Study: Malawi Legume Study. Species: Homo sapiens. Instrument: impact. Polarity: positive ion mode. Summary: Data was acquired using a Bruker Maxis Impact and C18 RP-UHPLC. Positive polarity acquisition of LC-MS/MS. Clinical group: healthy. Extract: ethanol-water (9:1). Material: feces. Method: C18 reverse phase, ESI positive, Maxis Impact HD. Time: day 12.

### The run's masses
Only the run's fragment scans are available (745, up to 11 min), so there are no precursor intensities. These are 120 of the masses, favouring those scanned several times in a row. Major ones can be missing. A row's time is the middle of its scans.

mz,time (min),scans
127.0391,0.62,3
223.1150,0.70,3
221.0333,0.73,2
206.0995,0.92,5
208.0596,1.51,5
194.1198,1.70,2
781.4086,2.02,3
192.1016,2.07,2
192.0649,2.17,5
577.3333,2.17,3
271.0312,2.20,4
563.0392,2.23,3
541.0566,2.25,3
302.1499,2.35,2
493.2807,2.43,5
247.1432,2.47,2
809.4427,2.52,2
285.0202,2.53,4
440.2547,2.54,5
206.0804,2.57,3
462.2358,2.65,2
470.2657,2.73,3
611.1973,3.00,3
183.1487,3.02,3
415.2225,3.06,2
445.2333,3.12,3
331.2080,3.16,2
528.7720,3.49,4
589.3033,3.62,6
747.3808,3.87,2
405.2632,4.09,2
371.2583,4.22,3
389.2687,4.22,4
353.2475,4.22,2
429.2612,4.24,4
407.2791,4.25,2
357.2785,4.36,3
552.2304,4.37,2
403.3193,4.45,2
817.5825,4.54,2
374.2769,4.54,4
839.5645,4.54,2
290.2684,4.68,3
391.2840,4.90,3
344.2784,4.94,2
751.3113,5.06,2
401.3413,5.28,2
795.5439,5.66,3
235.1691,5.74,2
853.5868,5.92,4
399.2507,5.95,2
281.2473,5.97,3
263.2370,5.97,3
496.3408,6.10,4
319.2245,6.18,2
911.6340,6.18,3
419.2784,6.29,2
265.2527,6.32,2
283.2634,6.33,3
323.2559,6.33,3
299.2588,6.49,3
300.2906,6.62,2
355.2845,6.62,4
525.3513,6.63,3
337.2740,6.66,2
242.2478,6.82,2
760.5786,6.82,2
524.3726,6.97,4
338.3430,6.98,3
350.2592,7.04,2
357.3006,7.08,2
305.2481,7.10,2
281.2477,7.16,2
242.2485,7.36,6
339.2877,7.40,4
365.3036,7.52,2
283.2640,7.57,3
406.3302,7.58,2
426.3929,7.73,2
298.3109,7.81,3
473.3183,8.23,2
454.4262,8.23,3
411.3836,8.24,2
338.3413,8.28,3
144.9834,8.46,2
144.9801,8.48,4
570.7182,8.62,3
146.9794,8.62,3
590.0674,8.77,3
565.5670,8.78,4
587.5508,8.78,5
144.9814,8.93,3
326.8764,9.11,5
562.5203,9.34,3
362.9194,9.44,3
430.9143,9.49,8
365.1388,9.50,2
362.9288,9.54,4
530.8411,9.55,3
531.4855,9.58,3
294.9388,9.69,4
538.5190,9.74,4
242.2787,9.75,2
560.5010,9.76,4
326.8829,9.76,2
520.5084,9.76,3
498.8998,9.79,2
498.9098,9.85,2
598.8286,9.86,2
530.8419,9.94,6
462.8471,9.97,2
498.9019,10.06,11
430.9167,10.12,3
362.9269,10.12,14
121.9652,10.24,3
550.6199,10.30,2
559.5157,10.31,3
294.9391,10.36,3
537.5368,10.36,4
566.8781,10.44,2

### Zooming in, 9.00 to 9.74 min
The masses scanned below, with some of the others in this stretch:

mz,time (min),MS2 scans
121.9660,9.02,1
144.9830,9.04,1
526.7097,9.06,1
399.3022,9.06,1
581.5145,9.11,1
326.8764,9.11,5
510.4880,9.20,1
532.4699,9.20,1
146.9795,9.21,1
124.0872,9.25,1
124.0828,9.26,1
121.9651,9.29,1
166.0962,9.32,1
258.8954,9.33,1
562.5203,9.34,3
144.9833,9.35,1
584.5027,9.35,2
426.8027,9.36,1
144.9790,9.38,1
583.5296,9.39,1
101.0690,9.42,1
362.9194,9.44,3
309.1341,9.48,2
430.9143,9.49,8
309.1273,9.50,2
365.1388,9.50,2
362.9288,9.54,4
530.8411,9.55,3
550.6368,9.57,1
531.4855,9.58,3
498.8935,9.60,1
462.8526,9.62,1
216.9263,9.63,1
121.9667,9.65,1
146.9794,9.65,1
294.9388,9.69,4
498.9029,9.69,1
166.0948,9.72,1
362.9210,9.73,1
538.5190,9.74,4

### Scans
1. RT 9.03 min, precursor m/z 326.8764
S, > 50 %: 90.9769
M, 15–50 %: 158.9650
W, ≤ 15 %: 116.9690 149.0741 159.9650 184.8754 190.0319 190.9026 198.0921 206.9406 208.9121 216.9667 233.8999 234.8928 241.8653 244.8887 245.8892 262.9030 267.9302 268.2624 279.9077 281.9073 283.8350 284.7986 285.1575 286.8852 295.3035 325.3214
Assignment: Likely inorganic or metal-containing ion. This scan alone may not settle the call.

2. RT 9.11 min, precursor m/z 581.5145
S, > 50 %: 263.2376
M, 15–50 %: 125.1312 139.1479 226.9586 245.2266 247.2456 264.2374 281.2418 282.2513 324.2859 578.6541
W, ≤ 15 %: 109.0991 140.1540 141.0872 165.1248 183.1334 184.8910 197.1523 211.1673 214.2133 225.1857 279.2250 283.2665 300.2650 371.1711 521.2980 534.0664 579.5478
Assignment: Best ion formula, uncertain: C36H69O5+. Some main peaks are unassigned, so the spectrum may be mixed.

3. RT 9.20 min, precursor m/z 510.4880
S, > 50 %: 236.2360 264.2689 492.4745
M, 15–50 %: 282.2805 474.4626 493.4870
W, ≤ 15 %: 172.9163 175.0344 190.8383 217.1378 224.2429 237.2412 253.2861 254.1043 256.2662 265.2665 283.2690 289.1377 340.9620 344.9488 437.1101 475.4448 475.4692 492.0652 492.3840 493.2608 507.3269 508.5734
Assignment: Lipid: Cer 32:1;O2 (C32H63NO3, [M+H]+).
Assigned peaks: 236.2360 C16H30N+; 264.2689 C18H34N+; 282.2805 C18H36NO+; 492.4745 C32H62NO2+

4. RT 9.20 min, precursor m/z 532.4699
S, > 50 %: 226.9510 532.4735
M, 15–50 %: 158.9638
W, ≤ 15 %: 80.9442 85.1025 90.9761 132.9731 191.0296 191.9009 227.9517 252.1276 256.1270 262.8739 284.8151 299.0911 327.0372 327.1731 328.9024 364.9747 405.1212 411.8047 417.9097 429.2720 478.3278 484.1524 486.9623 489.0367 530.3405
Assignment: Appears at about the same time as scan 3, and the two masses fit one molecule, C32H63NO3, as [M+H]+ there and [M+Na]+ here. The ion is then C32H63NNaO3+.

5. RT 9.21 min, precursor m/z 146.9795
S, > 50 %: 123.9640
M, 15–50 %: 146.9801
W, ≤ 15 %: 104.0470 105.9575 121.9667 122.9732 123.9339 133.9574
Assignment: Likely inorganic or metal-containing ion.

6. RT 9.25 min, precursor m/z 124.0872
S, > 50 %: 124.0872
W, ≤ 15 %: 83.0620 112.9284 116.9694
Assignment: Best ion formula, uncertain: C6H10N3+. This scan alone may not settle the call.

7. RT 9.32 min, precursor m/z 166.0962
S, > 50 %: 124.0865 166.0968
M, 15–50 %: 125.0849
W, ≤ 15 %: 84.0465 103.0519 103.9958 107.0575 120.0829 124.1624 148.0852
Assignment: Precursor loses H2O to 148.0852, C2H2O to 124.0865. No formula scored well. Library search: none.

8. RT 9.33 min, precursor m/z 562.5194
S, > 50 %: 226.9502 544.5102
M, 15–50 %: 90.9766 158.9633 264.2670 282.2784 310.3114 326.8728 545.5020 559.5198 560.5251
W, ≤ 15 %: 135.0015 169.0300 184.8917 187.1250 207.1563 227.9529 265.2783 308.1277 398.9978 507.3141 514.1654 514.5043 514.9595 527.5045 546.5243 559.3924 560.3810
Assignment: [M+H]+ of Cer 18:1;O2/18:2, C36H67NO3 (rule-based lipid annotation).
Assigned peaks: 264.2670 C18H34N+; 282.2784 C18H36NO+; 310.3114 C20H40NO+; 544.5102 C36H66NO2+

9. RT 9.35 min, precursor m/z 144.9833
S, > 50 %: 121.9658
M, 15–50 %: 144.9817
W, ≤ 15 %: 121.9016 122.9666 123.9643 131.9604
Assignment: Best ion formula, uncertain: C5H2N2NaS+. This scan alone may not settle the call. Some main peaks are unassigned, so the spectrum may be mixed.

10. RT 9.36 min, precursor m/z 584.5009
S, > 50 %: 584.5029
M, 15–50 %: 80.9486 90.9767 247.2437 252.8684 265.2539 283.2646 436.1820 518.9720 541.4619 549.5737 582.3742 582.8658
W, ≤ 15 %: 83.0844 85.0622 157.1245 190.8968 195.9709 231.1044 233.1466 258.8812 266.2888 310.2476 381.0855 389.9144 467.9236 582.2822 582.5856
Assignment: Appears at about the same time as scan 8, and the two masses fit one molecule, C36H67NO3, as [M+H]+ there and [M+Na]+ here. So this ion is probably C36H67NNaO3+.

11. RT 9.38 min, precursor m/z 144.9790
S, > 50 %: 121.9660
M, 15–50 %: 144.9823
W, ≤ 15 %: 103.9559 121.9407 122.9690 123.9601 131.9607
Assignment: Likely inorganic or metal-containing ion.

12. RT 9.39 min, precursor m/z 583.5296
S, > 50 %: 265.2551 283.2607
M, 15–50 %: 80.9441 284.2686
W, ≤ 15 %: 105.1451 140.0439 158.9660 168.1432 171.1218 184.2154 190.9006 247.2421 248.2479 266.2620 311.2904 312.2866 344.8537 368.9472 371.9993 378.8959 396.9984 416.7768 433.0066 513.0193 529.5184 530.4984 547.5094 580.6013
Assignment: Composition C36H71O5+; not identified further. This scan alone may not settle the call.

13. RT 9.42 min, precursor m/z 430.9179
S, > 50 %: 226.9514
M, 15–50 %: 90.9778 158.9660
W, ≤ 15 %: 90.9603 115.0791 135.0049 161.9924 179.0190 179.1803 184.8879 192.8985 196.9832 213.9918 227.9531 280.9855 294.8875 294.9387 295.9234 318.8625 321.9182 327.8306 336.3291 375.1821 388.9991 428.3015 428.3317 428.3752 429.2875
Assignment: Likely salt cluster ion.

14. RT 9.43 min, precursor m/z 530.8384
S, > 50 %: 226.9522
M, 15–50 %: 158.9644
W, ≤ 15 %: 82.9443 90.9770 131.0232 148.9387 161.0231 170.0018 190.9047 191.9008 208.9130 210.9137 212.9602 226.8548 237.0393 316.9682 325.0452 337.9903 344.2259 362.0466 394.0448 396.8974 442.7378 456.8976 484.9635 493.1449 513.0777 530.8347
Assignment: Likely inorganic or metal-containing ion. This scan alone may not settle the call.

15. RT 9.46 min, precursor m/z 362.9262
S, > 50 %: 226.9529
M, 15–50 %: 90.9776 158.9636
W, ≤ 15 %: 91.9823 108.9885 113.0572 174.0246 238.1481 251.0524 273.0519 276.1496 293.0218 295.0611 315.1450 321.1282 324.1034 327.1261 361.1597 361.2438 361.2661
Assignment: Likely salt cluster ion.

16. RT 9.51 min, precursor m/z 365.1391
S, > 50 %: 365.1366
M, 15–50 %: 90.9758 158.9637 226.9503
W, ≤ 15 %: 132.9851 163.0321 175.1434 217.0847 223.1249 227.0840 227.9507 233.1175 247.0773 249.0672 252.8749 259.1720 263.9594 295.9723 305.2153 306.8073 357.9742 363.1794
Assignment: Best ion formula, uncertain: C20H22NaO5+. This scan alone may not settle the call.

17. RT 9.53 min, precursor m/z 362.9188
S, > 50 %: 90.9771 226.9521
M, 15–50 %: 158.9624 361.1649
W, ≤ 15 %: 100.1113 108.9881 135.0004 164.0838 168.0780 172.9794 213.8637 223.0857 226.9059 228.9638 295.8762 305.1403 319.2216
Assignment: Likely inorganic or metal-containing ion.

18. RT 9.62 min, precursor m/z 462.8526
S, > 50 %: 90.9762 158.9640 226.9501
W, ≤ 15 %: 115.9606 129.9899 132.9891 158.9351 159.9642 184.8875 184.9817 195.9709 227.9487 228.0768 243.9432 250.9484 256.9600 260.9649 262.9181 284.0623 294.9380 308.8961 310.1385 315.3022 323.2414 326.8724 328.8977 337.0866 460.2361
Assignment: Likely inorganic or metal-containing ion.

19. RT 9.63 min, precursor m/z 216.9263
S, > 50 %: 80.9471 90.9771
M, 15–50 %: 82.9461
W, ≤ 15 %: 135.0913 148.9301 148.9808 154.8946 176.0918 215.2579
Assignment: Likely salt cluster ion: C2O2ClF3Na3+.

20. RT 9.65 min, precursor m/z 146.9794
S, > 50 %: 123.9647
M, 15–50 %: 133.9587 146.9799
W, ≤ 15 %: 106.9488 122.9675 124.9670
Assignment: Likely inorganic or metal-containing ion.

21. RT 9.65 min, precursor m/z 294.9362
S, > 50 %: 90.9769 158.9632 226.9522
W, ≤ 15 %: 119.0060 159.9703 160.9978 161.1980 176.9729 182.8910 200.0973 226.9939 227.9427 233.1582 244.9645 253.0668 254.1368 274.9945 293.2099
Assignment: Likely salt cluster ion.

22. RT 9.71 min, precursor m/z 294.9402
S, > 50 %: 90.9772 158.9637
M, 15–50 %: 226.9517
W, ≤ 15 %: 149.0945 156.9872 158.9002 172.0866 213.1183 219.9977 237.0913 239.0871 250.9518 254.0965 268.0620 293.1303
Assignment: Likely salt cluster ion.

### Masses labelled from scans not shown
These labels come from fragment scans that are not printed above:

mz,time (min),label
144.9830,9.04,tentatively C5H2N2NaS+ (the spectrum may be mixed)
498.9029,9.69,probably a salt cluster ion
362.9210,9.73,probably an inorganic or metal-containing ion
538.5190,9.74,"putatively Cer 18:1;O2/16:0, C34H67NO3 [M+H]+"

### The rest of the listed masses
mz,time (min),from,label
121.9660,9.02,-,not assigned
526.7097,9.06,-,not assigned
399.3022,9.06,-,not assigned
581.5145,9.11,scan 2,tentatively C36H69O5+ (the spectrum may be mixed)
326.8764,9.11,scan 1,probably an inorganic or metal-containing ion
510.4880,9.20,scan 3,"Cer 32:1;O2, C32H63NO3 [M+H]+"
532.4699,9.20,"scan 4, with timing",probably [M+Na]+ of the molecule that gives 510.4880 (Cer 32:1;O2)
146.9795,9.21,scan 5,probably an inorganic or metal-containing ion
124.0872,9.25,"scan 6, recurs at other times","tentatively C6H10N3+ (perhaps background, or a peak's tail)"
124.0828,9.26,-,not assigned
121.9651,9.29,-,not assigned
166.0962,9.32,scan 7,not assigned
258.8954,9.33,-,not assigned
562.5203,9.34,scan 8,"Cer 18:1;O2/18:2, C36H67NO3 [M+H]+"
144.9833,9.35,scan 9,tentatively C5H2N2NaS+ (the spectrum may be mixed)
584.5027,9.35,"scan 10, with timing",probably [M+Na]+ of the molecule that gives 562.5203 (Cer 18:1;O2/18:2)
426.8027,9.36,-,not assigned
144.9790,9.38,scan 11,probably an inorganic or metal-containing ion
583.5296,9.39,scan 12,probably C36H71O5+
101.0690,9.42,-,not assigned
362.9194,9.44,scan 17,probably an inorganic or metal-containing ion
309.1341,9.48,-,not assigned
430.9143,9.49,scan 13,probably a salt cluster ion
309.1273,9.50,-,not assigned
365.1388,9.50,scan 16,tentatively C20H22NaO5+
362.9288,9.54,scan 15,probably a salt cluster ion
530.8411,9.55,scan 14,probably an inorganic or metal-containing ion
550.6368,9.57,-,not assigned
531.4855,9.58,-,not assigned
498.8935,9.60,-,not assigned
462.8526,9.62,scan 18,probably an inorganic or metal-containing ion
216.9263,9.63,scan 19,probably a salt cluster ion
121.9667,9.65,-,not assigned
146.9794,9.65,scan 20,probably an inorganic or metal-containing ion
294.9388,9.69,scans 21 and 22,probably a salt cluster ion
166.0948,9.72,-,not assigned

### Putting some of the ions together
- At 9.20 min, 2 masses probably come from one molecule, Cer 32:1;O2 (C32H63NO3): 510.4880 [M+H]+ and 532.4699 [M+Na]+.
- At 9.34 min, 2 masses probably come from one molecule, Cer 18:1;O2/18:2 (C36H67NO3): 562.5203 [M+H]+ and 584.5027 [M+Na]+.